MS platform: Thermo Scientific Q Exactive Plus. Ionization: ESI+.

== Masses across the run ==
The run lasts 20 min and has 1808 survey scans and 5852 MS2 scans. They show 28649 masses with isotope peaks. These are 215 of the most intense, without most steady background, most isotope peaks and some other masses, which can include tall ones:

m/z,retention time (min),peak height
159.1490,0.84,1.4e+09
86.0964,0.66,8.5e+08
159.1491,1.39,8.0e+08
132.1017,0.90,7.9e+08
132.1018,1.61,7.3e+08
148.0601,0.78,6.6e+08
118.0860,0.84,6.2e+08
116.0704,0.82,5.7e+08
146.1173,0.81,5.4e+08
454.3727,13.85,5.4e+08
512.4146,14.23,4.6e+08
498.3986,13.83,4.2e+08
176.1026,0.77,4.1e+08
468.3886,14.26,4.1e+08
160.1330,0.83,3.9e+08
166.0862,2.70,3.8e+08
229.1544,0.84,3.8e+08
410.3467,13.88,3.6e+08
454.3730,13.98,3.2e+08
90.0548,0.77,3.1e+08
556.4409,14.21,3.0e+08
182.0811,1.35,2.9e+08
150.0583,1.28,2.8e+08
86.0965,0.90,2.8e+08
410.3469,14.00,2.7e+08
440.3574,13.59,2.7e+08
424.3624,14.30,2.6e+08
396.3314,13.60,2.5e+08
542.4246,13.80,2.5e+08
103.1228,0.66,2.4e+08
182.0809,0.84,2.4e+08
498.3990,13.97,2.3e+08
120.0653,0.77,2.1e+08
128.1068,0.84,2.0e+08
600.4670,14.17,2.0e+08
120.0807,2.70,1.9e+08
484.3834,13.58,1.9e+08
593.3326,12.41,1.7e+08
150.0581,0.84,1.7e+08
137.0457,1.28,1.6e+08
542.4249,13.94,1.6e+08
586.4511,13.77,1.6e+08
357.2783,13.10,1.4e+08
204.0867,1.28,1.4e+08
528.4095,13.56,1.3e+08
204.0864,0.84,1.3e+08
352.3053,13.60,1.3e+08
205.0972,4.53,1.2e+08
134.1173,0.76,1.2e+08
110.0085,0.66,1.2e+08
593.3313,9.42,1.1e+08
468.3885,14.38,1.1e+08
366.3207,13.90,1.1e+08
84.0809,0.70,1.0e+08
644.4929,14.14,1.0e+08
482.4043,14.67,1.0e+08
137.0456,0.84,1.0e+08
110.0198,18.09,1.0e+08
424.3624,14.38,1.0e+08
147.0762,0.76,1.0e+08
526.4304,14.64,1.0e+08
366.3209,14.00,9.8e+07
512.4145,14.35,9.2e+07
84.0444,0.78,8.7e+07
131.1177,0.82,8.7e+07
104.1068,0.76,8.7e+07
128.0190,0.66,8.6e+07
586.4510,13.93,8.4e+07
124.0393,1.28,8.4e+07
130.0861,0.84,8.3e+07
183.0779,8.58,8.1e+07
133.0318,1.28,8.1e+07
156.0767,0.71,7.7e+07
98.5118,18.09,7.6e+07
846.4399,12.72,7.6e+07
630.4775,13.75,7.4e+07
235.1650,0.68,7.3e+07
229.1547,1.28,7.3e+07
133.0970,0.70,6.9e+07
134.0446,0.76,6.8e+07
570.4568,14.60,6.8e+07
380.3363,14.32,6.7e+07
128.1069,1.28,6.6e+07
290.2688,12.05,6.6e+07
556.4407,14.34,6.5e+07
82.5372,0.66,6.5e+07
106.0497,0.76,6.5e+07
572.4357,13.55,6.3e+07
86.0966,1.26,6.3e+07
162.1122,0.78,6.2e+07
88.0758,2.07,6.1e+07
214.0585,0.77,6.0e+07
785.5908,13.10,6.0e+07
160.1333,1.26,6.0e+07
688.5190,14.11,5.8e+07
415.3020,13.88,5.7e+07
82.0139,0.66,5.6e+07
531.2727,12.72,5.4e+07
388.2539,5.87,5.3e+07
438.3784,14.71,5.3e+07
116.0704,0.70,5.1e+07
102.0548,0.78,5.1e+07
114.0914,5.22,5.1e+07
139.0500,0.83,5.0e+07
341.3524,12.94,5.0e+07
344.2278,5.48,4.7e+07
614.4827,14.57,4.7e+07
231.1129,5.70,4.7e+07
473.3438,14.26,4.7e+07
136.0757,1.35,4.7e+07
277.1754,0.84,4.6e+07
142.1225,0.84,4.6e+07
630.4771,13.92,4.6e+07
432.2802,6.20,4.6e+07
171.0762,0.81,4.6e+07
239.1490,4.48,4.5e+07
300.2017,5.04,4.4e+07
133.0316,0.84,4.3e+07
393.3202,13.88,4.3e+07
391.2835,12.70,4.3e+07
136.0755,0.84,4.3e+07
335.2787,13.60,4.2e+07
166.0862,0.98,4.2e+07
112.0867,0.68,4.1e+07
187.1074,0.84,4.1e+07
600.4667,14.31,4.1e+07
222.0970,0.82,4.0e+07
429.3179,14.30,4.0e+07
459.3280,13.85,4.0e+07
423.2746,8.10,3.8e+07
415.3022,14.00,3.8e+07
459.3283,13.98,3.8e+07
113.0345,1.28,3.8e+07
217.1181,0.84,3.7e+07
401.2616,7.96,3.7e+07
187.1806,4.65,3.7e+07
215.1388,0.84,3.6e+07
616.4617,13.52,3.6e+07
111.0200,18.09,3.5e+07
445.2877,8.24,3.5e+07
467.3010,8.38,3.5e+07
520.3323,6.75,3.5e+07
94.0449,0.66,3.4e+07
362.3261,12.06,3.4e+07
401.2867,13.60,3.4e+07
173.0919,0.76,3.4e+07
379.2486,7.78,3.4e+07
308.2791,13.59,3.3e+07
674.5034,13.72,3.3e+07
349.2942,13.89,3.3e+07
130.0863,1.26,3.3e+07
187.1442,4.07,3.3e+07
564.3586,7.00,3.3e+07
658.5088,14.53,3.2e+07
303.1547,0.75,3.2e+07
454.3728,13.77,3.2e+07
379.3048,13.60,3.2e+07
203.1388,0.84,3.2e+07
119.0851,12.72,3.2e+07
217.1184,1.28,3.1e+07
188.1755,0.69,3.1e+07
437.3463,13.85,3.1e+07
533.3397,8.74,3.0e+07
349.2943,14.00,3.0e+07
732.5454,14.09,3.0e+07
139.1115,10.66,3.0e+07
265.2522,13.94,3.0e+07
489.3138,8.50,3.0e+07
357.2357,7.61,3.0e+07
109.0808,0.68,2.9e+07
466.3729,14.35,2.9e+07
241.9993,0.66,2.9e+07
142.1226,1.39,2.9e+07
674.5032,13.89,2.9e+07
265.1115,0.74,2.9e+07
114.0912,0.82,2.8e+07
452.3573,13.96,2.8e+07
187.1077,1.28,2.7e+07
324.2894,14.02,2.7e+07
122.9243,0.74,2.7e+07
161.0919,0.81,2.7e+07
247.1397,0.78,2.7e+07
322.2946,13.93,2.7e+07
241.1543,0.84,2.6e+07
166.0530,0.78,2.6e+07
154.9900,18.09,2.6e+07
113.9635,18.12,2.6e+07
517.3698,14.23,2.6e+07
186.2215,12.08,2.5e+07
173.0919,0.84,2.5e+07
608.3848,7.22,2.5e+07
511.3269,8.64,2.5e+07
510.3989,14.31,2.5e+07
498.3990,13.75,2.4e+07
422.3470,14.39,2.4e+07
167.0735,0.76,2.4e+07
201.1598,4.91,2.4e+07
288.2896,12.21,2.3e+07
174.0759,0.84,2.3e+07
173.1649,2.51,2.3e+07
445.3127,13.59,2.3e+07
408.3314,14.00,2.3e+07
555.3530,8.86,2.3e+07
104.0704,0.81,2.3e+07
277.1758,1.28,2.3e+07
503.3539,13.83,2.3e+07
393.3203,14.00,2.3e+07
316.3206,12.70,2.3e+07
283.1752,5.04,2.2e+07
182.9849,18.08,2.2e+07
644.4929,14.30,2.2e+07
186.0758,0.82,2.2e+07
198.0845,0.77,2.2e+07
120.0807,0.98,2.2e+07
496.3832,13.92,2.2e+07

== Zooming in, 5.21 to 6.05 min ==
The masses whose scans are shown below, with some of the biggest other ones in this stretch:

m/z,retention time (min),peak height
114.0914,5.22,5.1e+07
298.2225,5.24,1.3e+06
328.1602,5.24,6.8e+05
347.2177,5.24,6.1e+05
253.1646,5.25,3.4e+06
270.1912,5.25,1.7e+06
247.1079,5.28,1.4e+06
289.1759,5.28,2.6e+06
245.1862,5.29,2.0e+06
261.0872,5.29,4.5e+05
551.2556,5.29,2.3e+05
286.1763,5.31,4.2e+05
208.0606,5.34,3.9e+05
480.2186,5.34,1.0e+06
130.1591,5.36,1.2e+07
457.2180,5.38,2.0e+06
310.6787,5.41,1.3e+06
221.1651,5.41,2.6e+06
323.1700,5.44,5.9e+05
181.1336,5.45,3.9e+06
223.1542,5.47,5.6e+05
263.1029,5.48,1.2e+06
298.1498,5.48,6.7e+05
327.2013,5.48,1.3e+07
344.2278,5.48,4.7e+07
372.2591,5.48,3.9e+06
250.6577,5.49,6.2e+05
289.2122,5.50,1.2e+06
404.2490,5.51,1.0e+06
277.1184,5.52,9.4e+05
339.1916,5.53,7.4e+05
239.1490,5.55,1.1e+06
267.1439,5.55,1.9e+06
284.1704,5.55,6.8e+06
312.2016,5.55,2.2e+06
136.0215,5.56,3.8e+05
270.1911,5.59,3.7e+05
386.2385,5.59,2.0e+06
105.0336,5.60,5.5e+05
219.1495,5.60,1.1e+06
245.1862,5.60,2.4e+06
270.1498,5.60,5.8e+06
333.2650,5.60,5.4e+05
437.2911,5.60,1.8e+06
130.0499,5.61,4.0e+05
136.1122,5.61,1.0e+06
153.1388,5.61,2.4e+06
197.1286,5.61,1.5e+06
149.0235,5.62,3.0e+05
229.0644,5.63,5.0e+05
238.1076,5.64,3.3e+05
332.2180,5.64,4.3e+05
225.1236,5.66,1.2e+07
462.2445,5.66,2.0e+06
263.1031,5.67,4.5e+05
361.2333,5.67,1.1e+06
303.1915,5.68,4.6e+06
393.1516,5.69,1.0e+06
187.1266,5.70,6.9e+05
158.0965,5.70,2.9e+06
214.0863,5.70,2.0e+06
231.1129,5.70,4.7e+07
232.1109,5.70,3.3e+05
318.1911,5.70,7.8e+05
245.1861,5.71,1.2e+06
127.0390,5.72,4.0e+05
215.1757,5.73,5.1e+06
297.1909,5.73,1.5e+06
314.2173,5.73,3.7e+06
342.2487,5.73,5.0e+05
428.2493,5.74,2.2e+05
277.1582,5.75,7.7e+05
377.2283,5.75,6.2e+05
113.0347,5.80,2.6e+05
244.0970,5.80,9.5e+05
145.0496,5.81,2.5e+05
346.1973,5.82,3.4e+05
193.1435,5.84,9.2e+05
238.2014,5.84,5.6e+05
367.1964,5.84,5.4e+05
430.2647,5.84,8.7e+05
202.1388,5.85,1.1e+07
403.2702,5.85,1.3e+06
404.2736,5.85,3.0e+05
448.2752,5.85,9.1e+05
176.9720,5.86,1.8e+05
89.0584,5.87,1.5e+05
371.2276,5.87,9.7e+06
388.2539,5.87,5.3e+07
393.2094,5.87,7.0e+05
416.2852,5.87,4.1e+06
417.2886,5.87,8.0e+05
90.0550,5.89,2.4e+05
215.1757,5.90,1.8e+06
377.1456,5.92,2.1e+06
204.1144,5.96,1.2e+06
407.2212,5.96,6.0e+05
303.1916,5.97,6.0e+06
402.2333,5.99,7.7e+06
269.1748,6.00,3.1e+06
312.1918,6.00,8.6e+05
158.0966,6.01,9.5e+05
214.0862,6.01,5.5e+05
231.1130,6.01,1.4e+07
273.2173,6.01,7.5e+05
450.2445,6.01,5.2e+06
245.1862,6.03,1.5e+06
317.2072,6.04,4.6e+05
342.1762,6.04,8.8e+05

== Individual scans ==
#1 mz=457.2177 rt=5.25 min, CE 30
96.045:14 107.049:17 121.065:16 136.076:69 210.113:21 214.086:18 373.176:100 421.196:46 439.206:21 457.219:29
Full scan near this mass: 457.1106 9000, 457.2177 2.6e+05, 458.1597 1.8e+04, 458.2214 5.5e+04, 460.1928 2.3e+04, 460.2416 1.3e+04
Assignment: Ion C21H33N2O9+, likely [M+H]+ of C21H32N2O9; structure open. Estimated probability 0.91. Class: Carboxylic acids and derivatives.
Annotated peaks:
  457.219 = precursor
  439.206 = C21H31N2O8+ (loss of H2O)
  421.196 = C21H29N2O7+ (loss of 2 H2O)
  373.176 = C20H25N2O5+
  214.086 = C13H12NO2+
  210.113 = C11H16NO3+
  136.076 = C8H10NO+
  121.065 = C8H9O+
  107.049 = C7H7O+
  96.045 = C5H6NO+

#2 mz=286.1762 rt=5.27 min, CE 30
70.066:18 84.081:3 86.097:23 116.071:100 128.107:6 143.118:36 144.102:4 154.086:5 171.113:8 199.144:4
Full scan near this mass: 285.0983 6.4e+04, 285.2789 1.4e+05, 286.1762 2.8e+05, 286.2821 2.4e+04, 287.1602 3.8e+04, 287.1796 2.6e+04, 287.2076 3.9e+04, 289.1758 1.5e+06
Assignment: [M+H]+ of C13H23N3O4; a weak lead is Ala-Val-Pro, CC(N)C(=O)NC(C(=O)N1CCCC1C(=O)O)C(C)C or something close to it. Estimated probability 0.51. Class: Carboxylic acids and derivatives.
Annotated peaks:
  199.144 = C10H19N2O2+ (loss of C3H5NO2)
  171.113 = C8H15N2O2+
  154.086 = C8H12NO2+
  143.118 = C7H15N2O+
  128.107 = C7H14NO+
  116.071 = C5H10NO2+
  86.097 = C5H12N+
  70.066 = C4H8N+

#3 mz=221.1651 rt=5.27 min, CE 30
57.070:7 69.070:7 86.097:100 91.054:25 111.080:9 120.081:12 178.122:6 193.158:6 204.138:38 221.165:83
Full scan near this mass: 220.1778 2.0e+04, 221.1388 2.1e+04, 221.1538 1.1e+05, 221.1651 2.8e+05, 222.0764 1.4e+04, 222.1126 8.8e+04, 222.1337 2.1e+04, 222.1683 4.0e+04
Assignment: Ion C13H21N2O+, likely [M+H]+ of C13H20N2O; structure open. Estimated probability 0.95. Class: Benzene and substituted derivatives.
Annotated peaks:
  221.165 = precursor
  204.138 = C13H18NO+ (loss of NH3)
  178.122 = C11H16NO+ (loss of C2H5N)
  120.081 = C8H10N+
  111.080 = C7H11O+
  91.054 = C7H7+
  86.097 = C5H12N+
  69.070 = C5H9+
  57.070 = C4H9+
Possible structures for C13H20N2O [M+H]+ (probability):
  N-(5-aminopentyl)-2-phenylacetamide, NCCCCCNC(=O)Cc1ccccc1 (in silico) (0.23)
  none of these (0.77)

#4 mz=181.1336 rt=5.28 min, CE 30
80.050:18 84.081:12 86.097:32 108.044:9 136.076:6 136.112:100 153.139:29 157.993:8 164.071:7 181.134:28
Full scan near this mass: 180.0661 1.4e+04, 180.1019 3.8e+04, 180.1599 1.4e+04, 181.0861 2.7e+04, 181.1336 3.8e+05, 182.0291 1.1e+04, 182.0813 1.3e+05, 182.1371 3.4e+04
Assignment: Ion C10H17N2O+, likely [M+H]+ of C10H16N2O; structure open. Estimated probability 0.80.
Annotated peaks:
  181.134 = precursor
  153.139 = C9H17N2+ (loss of CO)
  136.112 = C9H14N+ (loss of CH3NO)
  136.076 = C8H10NO+ (loss of C2H7N)
  108.044 = C6H6NO+ (loss of C4H11N)
  86.097 = C5H12N+ (loss of C5H5NO)
  84.081 = C5H10N+ (loss of C5H7NO)
  80.050 = C5H6N+
Possible structures for C10H16N2O [M+H]+ (probability):
  NCCCCCn1cccc1C=O (in silico) (0.19)
  none of these (0.81)

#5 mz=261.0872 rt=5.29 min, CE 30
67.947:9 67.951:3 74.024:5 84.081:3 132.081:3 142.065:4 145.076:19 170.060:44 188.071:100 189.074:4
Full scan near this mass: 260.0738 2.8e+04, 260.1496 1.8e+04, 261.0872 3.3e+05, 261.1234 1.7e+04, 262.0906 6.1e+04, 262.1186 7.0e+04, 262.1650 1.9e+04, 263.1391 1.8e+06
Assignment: Likely O=C(O)C1Cc2c([nH]c3ccccc23)C(C(=O)O)N1 (C13H12N2O4, [M+H]+). Estimated probability 0.72.
Annotated peaks:
  188.071 = C11H10NO2+ (loss of C2H3NO2)
  170.060 = C11H8NO+ (loss of C2H5NO3)
  145.076 = C9H9N2+
  142.065 = C10H8N+
  74.024 = C2H4NO2+
Possible structures for C13H12N2O4 [M+H]+ (probability):
  O=C(O)C1Cc2c([nH]c3ccccc23)C(C(=O)O)N1 (0.72)
  none of these (0.28)

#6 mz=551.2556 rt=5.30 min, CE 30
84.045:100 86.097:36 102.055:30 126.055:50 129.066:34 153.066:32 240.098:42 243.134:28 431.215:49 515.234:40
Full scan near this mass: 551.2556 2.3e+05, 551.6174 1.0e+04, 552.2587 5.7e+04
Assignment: Ion C22H39N4O12+, likely [M+H]+ of C22H38N4O12; structure open. Estimated probability 0.95.
Annotated peaks:
  515.234 = C22H35N4O10+ (loss of 2 H2O)
  243.134 = C11H19N2O4+
  240.098 = C10H14N3O4+
  153.066 = C7H9N2O2+
  129.066 = C5H9N2O2+
  126.055 = C6H8NO2+
  102.055 = C4H8NO2+
  86.097 = C5H12N+
  84.045 = C4H6NO+

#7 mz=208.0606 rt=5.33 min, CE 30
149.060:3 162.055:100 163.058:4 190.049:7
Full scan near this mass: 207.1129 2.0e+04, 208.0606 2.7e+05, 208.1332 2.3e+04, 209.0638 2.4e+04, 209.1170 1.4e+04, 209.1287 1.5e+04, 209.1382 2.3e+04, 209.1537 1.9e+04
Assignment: Ion C10H10NO4+, likely [M+H]+ of C10H9NO4; structure open. Estimated probability 0.91.
Annotated peaks:
  190.049 = C10H8NO3+ (loss of H2O)
  162.055 = C9H8NO2+ (loss of CH2O2)

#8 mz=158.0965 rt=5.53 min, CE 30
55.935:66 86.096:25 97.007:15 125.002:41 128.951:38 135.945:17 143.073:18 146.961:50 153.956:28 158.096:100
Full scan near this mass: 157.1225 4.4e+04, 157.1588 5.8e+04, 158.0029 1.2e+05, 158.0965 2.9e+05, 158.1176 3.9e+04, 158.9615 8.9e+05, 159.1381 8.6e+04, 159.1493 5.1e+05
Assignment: The ion is C11H12N+. Possibly formed in the source. Much of the strong signal is not assigned to this ion.

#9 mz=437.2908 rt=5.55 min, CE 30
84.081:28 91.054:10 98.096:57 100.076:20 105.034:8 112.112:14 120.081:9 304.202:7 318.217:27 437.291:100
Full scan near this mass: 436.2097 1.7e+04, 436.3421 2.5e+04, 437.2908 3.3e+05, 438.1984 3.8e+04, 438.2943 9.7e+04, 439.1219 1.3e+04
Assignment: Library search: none. Tentative formulas, best first: C26H37N4O2+, score 0.64. Top candidate: [M+H]+ of C26H36N4O2. If C26H37N4O2+: assigned product ions: 318.217 C18H28N3O2+, 304.202 C17H26N3O2+, 120.081 C8H10N+, 112.112 C7H14N+, 105.034 C7H5O+, 100.076 C5H10NO+, 98.096 C6H12N+, 91.054 C7H7+, 84.081 C5H10N+.

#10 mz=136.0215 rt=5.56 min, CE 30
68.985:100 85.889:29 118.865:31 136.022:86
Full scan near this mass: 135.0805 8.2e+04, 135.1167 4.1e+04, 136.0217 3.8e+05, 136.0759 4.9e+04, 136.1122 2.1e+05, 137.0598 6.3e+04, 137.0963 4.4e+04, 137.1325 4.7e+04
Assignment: Tentative composition C7H6NS+. Much of the strong signal is not assigned to this ion.

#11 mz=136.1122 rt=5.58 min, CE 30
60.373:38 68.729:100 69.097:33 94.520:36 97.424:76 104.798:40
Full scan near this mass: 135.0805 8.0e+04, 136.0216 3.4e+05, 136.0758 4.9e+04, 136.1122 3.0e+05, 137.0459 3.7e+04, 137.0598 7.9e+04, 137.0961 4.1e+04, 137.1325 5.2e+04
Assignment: Tentative composition C9H14N+. This scan alone may not settle the call. Much of the strong signal is not assigned to this ion. The spectrum may be mixed.

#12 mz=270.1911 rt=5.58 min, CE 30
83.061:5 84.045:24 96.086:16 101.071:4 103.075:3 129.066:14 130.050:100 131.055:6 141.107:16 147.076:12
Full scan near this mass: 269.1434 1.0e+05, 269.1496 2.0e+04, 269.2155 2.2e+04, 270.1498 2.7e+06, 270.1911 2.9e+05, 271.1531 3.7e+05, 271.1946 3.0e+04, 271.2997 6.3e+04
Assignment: Tentative composition C11H28NO6+. Estimated probability 0.83. The spectrum may be mixed.

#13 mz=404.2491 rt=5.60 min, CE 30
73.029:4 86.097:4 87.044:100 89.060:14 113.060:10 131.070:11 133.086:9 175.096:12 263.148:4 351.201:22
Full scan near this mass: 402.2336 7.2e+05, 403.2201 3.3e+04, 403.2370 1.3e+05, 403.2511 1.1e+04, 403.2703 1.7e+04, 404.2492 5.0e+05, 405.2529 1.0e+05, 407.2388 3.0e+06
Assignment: Tentative composition C16H38NO10+. Another ion of the same compound would help confirm this. Estimated probability 0.87.
Annotated peaks:
  351.201 = C16H31O8+ (loss of 2 H2O + NH3)
  175.096 = C8H15O4+
  133.086 = C6H13O3+
  131.070 = C6H11O3+
  113.060 = C6H9O2+
  89.060 = C4H9O2+
  87.044 = C4H7O2+
  73.029 = C3H5O2+

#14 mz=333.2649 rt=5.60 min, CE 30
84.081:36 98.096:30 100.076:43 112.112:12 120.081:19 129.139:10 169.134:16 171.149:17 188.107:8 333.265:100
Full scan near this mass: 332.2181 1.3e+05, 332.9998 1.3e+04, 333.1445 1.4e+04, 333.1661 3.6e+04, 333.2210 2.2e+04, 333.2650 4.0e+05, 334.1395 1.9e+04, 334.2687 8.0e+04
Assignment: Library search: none. Tentative formulas, best first: C19H33N4O+, score 0.68. Top candidate: [M+H]+ of C19H32N4O. If C19H33N4O+: peaks explained: 188.107 C12H14NO+, 171.149 C9H19N2O+, 169.134 C9H17N2O+, 129.139 C7H17N2+, 120.081 C8H10N+, 112.112 C7H14N+, 100.076 C5H10NO+, 98.096 C6H12N+, 84.081 C5H10N+.

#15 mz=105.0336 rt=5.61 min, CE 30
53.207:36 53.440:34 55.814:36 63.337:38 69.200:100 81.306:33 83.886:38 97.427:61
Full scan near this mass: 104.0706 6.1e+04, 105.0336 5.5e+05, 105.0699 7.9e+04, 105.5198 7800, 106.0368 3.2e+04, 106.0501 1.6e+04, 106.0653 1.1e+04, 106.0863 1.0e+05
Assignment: The ion is C7H5O+. Possibly formed in the source. Much of the strong signal is not assigned to this ion.

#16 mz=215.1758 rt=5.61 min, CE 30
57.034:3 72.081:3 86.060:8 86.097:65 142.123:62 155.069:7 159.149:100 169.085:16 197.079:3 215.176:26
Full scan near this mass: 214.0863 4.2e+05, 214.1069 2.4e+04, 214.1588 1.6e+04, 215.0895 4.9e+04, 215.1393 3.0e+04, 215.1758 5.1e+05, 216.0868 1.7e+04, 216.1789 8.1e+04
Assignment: Likely N-[5-(propanoylamino)pentyl]propanamide, CCC(=O)NCCCCCNC(=O)CC (C11H22N2O2, [M+H]+). Estimated probability 0.74. Class: Carboxylic acids and derivatives.
Annotated peaks:
  215.176 = precursor
  159.149 = C8H19N2O+ (*NCCCCCNC(=O)CC)
  142.123 = C8H16NO+ (*CCCCCNC(=O)CC)
  86.097 = C5H12N+
  86.060 = C4H8NO+ (*CNC(=O)CC)
Possible structures for C11H22N2O2 [M+H]+ (probability):
  N-[5-(propanoylamino)pentyl]propanamide, CCC(=O)NCCCCCNC(=O)CC (0.74)
  none of these (0.26)

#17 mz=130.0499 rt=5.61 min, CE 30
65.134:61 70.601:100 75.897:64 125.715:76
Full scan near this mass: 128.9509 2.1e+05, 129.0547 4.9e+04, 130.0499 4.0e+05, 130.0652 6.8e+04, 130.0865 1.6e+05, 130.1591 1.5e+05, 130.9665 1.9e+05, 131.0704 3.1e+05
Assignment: Tentative composition C5H8NO3+. This scan alone may not settle the call. Much of the strong signal is not assigned to this ion. The spectrum may be mixed.

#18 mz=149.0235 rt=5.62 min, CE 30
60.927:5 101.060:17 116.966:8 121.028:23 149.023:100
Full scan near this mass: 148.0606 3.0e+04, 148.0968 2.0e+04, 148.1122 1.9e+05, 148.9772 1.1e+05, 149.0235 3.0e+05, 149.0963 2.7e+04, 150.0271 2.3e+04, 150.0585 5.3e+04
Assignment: Tentative composition C8H5O3+.

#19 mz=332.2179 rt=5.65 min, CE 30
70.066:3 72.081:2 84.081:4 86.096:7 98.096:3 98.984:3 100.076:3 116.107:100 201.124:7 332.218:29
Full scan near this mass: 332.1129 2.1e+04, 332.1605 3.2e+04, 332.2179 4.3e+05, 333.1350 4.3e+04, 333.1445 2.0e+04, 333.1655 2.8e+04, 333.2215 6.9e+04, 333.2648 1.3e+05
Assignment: Tentative composition C15H30N3O5+. Estimated probability 0.80.
Annotated peaks:
  332.218 = precursor
  201.124 = C9H17N2O3+
  116.107 = C6H14NO+
  86.096 = C5H12N+

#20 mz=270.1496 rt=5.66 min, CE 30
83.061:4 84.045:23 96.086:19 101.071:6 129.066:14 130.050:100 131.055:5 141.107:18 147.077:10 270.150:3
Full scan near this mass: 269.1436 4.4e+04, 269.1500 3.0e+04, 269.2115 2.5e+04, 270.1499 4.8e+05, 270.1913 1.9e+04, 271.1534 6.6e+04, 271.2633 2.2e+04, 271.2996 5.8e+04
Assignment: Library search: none. Formula: undetermined. Neutral losses: C5H7NO3 to 141.107. By mass alone: 84.045 C4H6NO+.

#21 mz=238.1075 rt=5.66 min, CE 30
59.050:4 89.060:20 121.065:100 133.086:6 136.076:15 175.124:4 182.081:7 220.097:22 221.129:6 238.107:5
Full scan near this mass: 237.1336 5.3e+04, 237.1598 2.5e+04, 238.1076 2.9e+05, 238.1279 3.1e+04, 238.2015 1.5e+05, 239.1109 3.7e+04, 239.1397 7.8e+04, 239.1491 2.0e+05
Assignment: Likely 4-[2-(4-hydroxyphenyl)ethylamino]-4-oxobutanoic acid, O=C(O)CCC(=O)NCCc1ccc(O)cc1 (C12H15NO4, [M+H]+). Estimated probability 0.73. Class: Phenols.
Annotated peaks:
  238.107 = precursor
  220.097 = C12H14NO3+ (loss of H2O)
  182.081 = C9H12NO3+ (loss of C3H4O)
  136.076 = C8H10NO+ (*NCCc1ccc(O)cc1)
  133.086 = C6H13O3+
  121.065 = C8H9O+ (*CCc1ccc(O)cc1)
  89.060 = C4H9O2+
  59.050 = C3H7O+
Possible structures for C12H15NO4 [M+H]+ (probability):
  4-[2-(4-hydroxyphenyl)ethylamino]-4-oxobutanoic acid, O=C(O)CCC(=O)NCCc1ccc(O)cc1 (0.73)
  none of these (0.27)

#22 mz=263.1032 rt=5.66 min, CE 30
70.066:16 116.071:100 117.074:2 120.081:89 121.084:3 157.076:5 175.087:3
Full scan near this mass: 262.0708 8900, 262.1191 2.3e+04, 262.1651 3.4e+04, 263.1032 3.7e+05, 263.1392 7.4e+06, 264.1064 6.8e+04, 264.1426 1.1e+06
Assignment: Ion C13H15N2O4+, likely [M+H]+ of C13H14N2O4; structure open. Estimated probability 0.71. The spectrum may be mixed.
Annotated peaks:
  157.076 = C10H9N2+
  120.081 = C8H10N+
  116.071 = C5H10NO2+
  70.066 = C4H8N+
Possible structures for C13H14N2O4 [M+H]+ (probability):
  CC(=O)N1C(C(=O)O)CC2(O)c3ccccc3NC12 (0.16)
  none of these (0.84)

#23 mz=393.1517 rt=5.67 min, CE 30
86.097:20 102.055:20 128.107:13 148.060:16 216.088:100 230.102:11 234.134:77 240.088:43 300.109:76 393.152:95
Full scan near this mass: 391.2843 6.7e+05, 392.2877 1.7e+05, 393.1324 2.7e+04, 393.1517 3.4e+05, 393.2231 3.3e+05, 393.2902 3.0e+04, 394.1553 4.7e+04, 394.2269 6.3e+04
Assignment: Tentatively COC(=O)NC(C(=O)OC)C(O)Cc1c(C)nc2n(C)c3nc[nH]c3c(=O)n12 (C16H20N6O6, [M+H]+). Estimated probability 0.61. The spectrum may be mixed.
Annotated peaks:
  393.152 = precursor
  300.109 = C14H14N5O3+ (loss of C2H7NO3)
  240.088 = C12H10N5O+
  230.102 = C10H16NO5+
  216.088 = C10H10N5O+
  148.060 = C5H10NO4+
  128.107 = C7H14NO+
  102.055 = C4H8NO2+
  86.097 = C5H12N+
Possible structures for C16H20N6O6 [M+H]+ (probability):
  COC(=O)NC(C(=O)OC)C(O)Cc1c(C)nc2n(C)c3nc[nH]c3c(=O)n12 (0.61)
  COC(=O)NC(CC(O)c1c(C)nc2n(C)c3nc[nH]c3c(=O)n12)C(=O)OC (in silico) (0.03)
  none of these (0.36)

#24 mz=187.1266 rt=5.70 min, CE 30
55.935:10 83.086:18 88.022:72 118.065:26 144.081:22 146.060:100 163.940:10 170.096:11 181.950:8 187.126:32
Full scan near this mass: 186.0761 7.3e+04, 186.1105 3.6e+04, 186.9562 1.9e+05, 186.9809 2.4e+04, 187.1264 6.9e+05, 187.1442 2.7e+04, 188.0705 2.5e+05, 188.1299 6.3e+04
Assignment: The ion is C9H19N2S+. This scan alone may not settle the call. Much of the strong signal is not assigned to this ion.

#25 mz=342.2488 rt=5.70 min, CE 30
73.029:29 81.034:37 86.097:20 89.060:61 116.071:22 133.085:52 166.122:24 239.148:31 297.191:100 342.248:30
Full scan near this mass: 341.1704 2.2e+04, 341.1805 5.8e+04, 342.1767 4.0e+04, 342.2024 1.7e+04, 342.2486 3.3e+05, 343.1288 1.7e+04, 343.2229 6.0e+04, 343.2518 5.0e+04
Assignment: Tentative composition C15H36NO7+. The call may need more than this one scan. Estimated probability 0.56.
Annotated peaks:
  342.248 = precursor
  297.191 = C13H29O7+ (loss of C2H7N)
  239.148 = C10H23O6+
  166.122 = C10H16NO+
  133.085 = C6H13O3+
  89.060 = C4H9O2+
  81.034 = C5H5O+
  73.029 = C3H5O2+

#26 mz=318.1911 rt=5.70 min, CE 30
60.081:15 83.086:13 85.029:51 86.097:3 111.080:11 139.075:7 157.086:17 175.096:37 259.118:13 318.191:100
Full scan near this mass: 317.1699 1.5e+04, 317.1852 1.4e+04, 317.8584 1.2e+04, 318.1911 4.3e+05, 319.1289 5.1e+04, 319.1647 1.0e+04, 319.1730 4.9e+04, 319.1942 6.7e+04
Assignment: Tentatively the lipid CAR 8:1;O2 (C15H27NO6, [M+H]+). Estimated probability 0.68.
Annotated peaks:
  318.191 = precursor
  259.118 = C12H19O6+ (loss of C3H9N)
  175.096 = C8H15O4+
  157.086 = C8H13O3+
  139.075 = C8H11O2+
  111.080 = C7H11O+
  86.097 = C5H12N+
  85.029 = C4H5O2+
  83.086 = C6H11+
  60.081 = C3H10N+

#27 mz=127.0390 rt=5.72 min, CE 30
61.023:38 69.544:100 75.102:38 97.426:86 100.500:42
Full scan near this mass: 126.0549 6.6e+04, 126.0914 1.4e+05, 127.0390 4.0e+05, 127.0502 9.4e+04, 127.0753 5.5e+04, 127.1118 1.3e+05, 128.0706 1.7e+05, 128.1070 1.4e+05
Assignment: Tentative composition C6H7O3+. Another ion of the same compound would help confirm this. Much of the strong signal is not assigned to this ion.

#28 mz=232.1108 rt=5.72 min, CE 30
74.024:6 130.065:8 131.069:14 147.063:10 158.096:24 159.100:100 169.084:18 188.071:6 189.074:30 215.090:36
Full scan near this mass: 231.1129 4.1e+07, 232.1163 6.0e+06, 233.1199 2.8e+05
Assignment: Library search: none. Formula: undetermined. By mass alone: 158.096 C11H12N+, 130.065 C9H8N+, 74.024 C2H4NO2+. The spectrum may be mixed.

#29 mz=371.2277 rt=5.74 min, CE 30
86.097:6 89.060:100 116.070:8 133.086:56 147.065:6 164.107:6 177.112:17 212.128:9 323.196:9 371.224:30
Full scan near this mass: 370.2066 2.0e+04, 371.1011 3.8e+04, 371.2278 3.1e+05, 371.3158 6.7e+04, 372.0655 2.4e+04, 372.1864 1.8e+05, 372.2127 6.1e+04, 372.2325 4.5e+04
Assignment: Likely Octaethylene glycol, OCCOCCOCCOCCOCCOCCOCCOCCO (C16H34O9, [M+H]+). Estimated probability 0.88. Class: Organooxygen compounds.
Annotated peaks:
  371.224 = precursor
  177.112 = C8H17O4+ (*CCOCCOCCOCCO)
  147.065 = C6H11O4+
  133.086 = C6H13O3+ (*CCOCCOCCO)
  89.060 = C4H9O2+ (*CCOCCO)
Possible structures for C16H34O9 [M+H]+ (probability):
  Octaethylene glycol, OCCOCCOCCOCCOCCOCCOCCOCCO (0.88)
  none of these (0.12)

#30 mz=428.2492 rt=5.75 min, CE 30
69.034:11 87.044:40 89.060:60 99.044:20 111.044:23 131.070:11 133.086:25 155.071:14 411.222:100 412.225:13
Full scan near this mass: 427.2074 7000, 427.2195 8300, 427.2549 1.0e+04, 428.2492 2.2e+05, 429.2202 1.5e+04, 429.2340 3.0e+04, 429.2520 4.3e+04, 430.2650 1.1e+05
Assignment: Ion C18H38NO10+, likely [M+NH4]+ of C18H34O10; structure open. Estimated probability 0.85.
Annotated peaks:
  411.222 = C18H35O10+ (loss of NH3)
  155.071 = C8H11O3+
  133.086 = C6H13O3+
  131.070 = C6H11O3+
  111.044 = C6H7O2+
  99.044 = C5H7O2+
  89.060 = C4H9O2+
  87.044 = C4H7O2+
  69.034 = C4H5O+
Possible structures for C18H34O10 [M+NH4]+ (probability):
  OCCOCCOCCOC1COC2C(OCCOCCOCCO)COC12 (in silico) (0.15)
  none of these (0.85)

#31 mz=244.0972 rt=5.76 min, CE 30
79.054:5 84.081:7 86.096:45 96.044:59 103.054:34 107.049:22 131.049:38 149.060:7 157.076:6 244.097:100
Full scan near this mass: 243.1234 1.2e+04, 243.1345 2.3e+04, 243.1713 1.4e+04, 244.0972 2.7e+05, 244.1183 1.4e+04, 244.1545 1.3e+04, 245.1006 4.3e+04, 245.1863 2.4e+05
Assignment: Tentative composition C14H14NO3+. Estimated probability 0.56.
Annotated peaks:
  244.097 = precursor
  149.060 = C9H9O2+ (loss of C5H5NO)
  131.049 = C9H7O+
  107.049 = C7H7O+
  103.054 = C8H7+
  96.044 = C5H6NO+
  79.054 = C6H7+
Possible structures for C14H14NO3 [M]+ (probability):
  2-(3-hydroxypyridin-1-ium-1-yl)-3-phenylpropanoate, O=C(O)C(Cc1ccccc1)[n+]1cccc(O)c1 (0.46)
  none of these (0.54)

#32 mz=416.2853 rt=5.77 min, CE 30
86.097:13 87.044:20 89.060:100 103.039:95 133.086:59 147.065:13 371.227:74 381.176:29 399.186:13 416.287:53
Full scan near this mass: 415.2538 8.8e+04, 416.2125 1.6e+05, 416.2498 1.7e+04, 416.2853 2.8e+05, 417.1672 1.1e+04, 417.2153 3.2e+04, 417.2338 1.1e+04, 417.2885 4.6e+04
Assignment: Ion C18H42NO9+, likely [M+NH4]+ of C18H38O9; structure open. Estimated probability 0.74. Class: Organooxygen compounds.
Annotated peaks:
  416.287 = precursor
  371.227 = C16H35O9+ (loss of C2H7N)
  147.065 = C6H11O4+
  133.086 = C6H13O3+
  103.039 = C4H7O3+
  89.060 = C4H9O2+
  87.044 = C4H7O2+

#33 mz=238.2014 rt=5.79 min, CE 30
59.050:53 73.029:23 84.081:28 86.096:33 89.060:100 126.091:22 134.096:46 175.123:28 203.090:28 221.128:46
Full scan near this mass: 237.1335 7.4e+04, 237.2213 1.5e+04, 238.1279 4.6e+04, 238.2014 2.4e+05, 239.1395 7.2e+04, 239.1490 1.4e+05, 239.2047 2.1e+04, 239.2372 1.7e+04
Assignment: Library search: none. Formula: undetermined.

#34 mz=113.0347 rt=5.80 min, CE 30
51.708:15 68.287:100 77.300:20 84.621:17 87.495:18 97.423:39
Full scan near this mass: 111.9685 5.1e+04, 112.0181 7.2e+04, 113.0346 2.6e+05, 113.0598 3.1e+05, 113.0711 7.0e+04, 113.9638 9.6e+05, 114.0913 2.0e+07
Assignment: The ion is C4H5N2O2+. Possibly formed in the source. Much of the strong signal is not assigned to this ion. The spectrum may be mixed.

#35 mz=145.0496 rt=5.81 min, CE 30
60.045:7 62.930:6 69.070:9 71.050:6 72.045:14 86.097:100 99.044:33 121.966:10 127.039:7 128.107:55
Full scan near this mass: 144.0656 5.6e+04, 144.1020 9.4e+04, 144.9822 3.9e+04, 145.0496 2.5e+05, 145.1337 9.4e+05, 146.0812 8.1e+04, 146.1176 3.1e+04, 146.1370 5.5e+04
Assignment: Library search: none. Formula: undetermined. Neutral losses: CH2O2 to 99.044. By mass alone: 127.039 C6H7O3+, 99.044 C5H7O2+, 72.045 C3H6NO+, 71.050 C4H7O+, 69.070 C5H9+. The spectrum may be mixed.

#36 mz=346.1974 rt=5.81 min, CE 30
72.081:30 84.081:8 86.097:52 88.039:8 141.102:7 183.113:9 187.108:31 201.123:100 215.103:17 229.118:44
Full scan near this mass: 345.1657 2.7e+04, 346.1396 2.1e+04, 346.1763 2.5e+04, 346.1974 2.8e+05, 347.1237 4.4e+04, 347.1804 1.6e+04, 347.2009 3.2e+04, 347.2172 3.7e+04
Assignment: [M+H]+ of C15H27N3O6; a weak lead is Asp-Leu-Val, CC(C)CC(NC(=O)C(N)CC(=O)O)C(=O)NC(C(=O)O)C(C)C or something close to it. Estimated probability 0.52.
Annotated peaks:
  229.118 = C10H17N2O4+
  215.103 = C9H15N2O4+
  201.123 = C9H17N2O3+
  187.108 = C8H15N2O3+
  183.113 = C9H15N2O2+
  141.102 = C7H13N2O+
  88.039 = C3H6NO2+
  86.097 = C5H12N+
  84.081 = C5H10N+
  72.081 = C4H10N+
Possible structures for C15H27N3O6 [M+H]+ (probability):
  Asp-Leu-Val, CC(C)CC(NC(=O)C(N)CC(=O)O)C(=O)NC(C(=O)O)C(C)C (0.08)
  Asp-Ile-Val, CCC(C)C(NC(=O)C(N)CC(=O)O)C(=O)NC(C(=O)O)C(C)C (0.07)
  none of these (0.85)

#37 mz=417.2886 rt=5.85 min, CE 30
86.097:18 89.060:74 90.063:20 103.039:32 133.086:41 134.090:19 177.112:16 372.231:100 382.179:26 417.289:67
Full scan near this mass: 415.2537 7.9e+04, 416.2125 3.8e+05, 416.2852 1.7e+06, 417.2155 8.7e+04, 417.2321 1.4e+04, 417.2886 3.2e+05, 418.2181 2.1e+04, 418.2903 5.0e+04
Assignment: Ion C18H42NO9+, likely [M+NH4]+ of C18H38O9; structure open. What was isolated is the M+1 isotope of that ion. Estimated probability 0.71.

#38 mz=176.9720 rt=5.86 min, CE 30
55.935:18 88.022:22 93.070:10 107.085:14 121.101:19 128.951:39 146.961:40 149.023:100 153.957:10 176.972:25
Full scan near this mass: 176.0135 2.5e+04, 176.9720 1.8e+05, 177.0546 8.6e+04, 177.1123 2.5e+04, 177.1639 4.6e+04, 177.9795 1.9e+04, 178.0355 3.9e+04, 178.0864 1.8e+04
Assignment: Reads as inorganic or metal-containing ion. Estimated probability 0.80.

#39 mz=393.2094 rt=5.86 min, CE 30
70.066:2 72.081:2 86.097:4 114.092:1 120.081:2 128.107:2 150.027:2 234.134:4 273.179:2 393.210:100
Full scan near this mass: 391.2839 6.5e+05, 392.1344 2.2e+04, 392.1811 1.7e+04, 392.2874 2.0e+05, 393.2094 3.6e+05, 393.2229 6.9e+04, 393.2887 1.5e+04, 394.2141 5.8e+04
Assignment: Elutes with scan 29, and the two masses fit one molecule, C16H34O9, as [M+H]+ there and [M+Na]+ here. Without that clue: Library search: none. Formula: undetermined. By mass alone: 128.107 C7H14NO+, 120.081 C8H10N+, 114.092 C6H12NO+, 86.097 C5H12N+, 72.081 C4H10N+, 70.066 C4H8N+.

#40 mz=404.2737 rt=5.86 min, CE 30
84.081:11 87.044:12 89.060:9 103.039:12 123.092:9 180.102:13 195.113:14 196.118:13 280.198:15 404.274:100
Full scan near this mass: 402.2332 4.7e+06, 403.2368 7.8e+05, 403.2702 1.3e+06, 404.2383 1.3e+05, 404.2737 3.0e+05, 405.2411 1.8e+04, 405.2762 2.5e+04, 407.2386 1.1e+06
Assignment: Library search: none. Formula: undetermined. By mass alone: 123.092 C7H11N2+, 103.039 C4H7O3+, 89.060 C4H9O2+, 87.044 C4H7O2+, 84.081 C5H10N+.

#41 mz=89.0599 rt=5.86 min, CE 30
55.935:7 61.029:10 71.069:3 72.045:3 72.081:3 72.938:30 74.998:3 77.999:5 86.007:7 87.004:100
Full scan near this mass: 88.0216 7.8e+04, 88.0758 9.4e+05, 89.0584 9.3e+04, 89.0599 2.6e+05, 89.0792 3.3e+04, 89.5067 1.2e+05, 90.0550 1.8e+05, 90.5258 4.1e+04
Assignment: The ion is C4H9O2+. This scan alone may not settle the call. Much of the strong signal is not assigned to this ion. The spectrum may be mixed.

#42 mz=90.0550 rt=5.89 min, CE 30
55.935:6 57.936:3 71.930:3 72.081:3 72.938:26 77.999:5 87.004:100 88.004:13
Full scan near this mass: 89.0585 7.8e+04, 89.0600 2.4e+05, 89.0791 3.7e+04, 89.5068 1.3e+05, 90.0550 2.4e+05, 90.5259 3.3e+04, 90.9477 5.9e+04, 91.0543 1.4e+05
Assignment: The ion is C3H8NO2+. Much of the strong signal is not assigned to this ion. The spectrum may be mixed.

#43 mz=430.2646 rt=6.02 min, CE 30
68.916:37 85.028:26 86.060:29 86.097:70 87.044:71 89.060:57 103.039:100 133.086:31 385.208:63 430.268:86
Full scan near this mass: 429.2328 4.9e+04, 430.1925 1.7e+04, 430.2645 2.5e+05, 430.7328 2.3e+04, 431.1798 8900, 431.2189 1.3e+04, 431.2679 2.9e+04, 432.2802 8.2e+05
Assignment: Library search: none. Tentative formulas, best first: C18H40NO10+, score 0.82. If C18H40NO10+: assigned product ions: 385.208 C16H33O10+, 133.086 C6H13O3+, 103.039 C4H7O3+, 89.060 C4H9O2+, 87.044 C4H7O2+, 85.028 C4H5O2+. Neutral losses: C2H7N to 385.208.

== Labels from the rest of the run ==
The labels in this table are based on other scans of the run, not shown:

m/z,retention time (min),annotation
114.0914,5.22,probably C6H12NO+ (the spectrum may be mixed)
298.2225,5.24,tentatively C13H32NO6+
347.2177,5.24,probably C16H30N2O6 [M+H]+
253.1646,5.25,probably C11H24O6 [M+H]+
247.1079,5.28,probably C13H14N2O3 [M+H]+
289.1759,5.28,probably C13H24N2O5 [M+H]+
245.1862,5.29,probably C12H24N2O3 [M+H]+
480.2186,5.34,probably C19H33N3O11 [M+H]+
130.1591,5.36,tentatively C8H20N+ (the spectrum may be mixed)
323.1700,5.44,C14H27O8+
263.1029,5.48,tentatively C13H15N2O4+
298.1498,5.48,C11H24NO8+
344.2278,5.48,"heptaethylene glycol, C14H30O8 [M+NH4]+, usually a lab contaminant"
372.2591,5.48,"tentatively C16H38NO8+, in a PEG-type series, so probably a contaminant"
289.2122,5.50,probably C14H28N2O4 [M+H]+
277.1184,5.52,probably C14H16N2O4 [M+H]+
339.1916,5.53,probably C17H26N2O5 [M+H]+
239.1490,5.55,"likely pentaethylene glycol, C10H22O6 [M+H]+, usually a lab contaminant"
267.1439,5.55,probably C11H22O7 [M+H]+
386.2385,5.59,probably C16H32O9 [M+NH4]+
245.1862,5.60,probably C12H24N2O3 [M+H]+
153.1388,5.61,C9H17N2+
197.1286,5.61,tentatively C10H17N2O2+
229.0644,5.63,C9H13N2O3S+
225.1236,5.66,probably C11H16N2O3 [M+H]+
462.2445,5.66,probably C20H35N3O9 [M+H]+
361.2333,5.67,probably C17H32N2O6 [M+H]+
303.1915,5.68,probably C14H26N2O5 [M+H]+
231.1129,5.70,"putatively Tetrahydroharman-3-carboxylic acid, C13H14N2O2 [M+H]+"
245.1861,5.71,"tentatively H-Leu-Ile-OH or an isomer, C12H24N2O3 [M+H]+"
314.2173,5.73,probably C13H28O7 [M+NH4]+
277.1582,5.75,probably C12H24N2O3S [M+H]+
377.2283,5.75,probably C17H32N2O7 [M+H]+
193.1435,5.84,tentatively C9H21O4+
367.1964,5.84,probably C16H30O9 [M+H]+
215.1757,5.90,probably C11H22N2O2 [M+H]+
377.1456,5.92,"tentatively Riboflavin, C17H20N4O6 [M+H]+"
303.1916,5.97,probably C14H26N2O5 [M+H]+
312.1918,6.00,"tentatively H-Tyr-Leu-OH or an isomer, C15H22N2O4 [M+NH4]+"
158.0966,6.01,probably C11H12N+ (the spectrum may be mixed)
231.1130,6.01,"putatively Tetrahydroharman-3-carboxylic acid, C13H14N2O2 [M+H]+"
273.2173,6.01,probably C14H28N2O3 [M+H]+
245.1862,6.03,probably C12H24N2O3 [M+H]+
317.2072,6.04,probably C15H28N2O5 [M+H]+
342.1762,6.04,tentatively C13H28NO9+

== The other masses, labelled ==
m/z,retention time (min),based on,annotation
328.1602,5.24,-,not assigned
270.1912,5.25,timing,probably [M+NH4]+ of the molecule that gives 253.1646 (C11H24O6)
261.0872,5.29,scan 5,"likely O=C(O)C1Cc2c([nH]c3ccccc23)C(C(=O)O)N1, C13H12N2O4 [M+H]+"
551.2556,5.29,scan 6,probably C22H38N4O12 [M+H]+
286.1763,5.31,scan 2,"tentatively Ala-Val-Pro or an isomer, C13H23N3O4 [M+H]+"
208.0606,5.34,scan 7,probably C10H9NO4 [M+H]+
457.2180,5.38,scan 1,probably C21H32N2O9 [M+H]+
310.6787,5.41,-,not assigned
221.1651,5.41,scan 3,probably C13H20N2O [M+H]+
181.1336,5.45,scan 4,probably C10H16N2O [M+H]+
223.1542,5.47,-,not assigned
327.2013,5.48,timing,"probably [M+H]+ of the molecule that gives 344.2278 (heptaethylene glycol), usually a lab contaminant"
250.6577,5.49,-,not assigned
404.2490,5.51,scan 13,tentatively C16H38NO10+
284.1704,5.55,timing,probably [M+NH4]+ of the molecule that gives 267.1439 (C11H22O7)
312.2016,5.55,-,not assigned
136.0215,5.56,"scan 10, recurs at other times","tentatively C7H6NS+ (the spectrum may be mixed) (perhaps background, or a peak's tail)"
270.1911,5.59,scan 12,tentatively C11H28NO6+ (the spectrum may be mixed)
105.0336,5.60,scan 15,probably C7H5O+ (the spectrum may be mixed)
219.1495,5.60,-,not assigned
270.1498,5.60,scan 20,not assigned
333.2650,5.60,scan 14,not assigned
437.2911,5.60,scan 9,not assigned
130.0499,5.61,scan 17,tentatively C5H8NO3+ (the spectrum may be mixed)
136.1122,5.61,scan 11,tentatively C9H14N+ (the spectrum may be mixed)
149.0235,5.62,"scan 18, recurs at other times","tentatively C8H5O3+ (perhaps background, or a peak's tail)"
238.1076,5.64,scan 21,"likely 4-[2-(4-hydroxyphenyl)ethylamino]-4-oxobutanoic acid, C12H15NO4 [M+H]+"
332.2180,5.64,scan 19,tentatively C15H30N3O5+
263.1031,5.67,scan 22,probably C13H14N2O4 [M+H]+ (the spectrum may be mixed)
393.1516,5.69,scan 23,"tentatively COC(=O)NC(C(=O)OC)C(O)Cc1c(C)nc2n(C)c3nc[nH]c3c(=O)n12, C16H20N6O6 [M+H]+ (the spectrum may be mixed)"
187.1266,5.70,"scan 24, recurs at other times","probably C9H19N2S+ (the spectrum may be mixed) (perhaps background, or a peak's tail)"
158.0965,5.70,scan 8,probably C11H12N+ (the spectrum may be mixed)
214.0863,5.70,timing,probably [M+H-NH3]+ of the molecule that gives 231.1129 (putatively Tetrahydroharman-3-carboxylic acid)
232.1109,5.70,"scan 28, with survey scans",probably an isotope peak of 231.1129
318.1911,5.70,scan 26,"tentatively CAR 8:1;O2, C15H27NO6 [M+H]+"
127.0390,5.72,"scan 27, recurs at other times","tentatively C6H7O3+ (the spectrum may be mixed) (perhaps background, or a peak's tail)"
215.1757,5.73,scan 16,"likely N-[5-(propanoylamino)pentyl]propanamide, C11H22N2O2 [M+H]+, usually a lab contaminant"
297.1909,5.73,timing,probably [M+H]+ of the molecule that gives 314.2173 (C13H28O7)
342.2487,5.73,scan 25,tentatively C15H36NO7+
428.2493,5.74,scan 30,probably C18H34O10 [M+NH4]+
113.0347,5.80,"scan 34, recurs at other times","probably C4H5N2O2+ (the spectrum may be mixed) (perhaps background, or a peak's tail)"
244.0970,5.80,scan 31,tentatively C14H14NO3+
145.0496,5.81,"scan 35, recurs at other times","not assigned (perhaps background, or a peak's tail)"
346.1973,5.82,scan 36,"tentatively Asp-Leu-Val or an isomer, C15H27N3O6 [M+H]+"
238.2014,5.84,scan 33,not assigned
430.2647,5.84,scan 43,not assigned
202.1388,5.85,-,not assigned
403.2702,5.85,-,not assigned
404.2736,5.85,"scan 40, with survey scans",probably an isotope peak of 403.2702
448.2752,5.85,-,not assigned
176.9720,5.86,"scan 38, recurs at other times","probably an inorganic or metal-containing ion (perhaps background, or a peak's tail)"
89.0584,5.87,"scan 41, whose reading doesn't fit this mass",not assigned
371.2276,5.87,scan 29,"likely Octaethylene glycol, C16H34O9 [M+H]+, usually a lab contaminant"
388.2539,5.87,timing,"probably [M+NH4]+ of the molecule that gives 371.2276 (likely Octaethylene glycol), usually a lab contaminant"
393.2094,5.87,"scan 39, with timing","probably [M+Na]+ of the molecule that gives 371.2276 (likely Octaethylene glycol), usually a lab contaminant"
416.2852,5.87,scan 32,"probably C18H38O9 [M+NH4]+, in a PEG-type series, so probably a contaminant"
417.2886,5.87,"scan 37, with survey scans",probably an isotope peak of 416.2852
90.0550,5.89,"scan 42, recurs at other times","probably C3H8NO2+ (the spectrum may be mixed) (perhaps background, or a peak's tail)"
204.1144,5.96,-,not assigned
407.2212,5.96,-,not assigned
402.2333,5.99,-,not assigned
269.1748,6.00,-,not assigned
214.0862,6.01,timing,probably [M+H-NH3]+ of the molecule that gives 231.1130 (putatively Tetrahydroharman-3-carboxylic acid)
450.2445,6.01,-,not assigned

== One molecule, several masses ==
- At 5.25 min, 2 masses probably come from one molecule, C11H24O6: 253.1646 [M+H]+ and 270.1912 [M+NH4]+.
- At 5.48 min, 2 masses probably come from one molecule, heptaethylene glycol (C14H30O8), usually a lab contaminant: 344.2278 [M+NH4]+ and 327.2013 [M+H]+.
- At 5.55 min, 2 masses probably come from one molecule, C11H22O7: 267.1439 [M+H]+ and 284.1704 [M+NH4]+.
- At 5.70 min, 2 masses probably come from one molecule, putatively Tetrahydroharman-3-carboxylic acid (C13H14N2O2): 231.1129 [M+H]+ and 214.0863 [M+H-NH3]+.
- At 5.73 min, 2 masses probably come from one molecule, C13H28O7: 314.2173 [M+NH4]+ and 297.1909 [M+H]+.
- At 5.87 min, 3 masses probably come from one molecule, likely Octaethylene glycol (C16H34O9), usually a lab contaminant: 371.2276 [M+H]+, 393.2094 [M+Na]+ and 388.2539 [M+NH4]+.
- At 6.01 min, 2 masses probably come from one molecule, putatively Tetrahydroharman-3-carboxylic acid (C13H14N2O2): 231.1130 [M+H]+ and 214.0862 [M+H-NH3]+.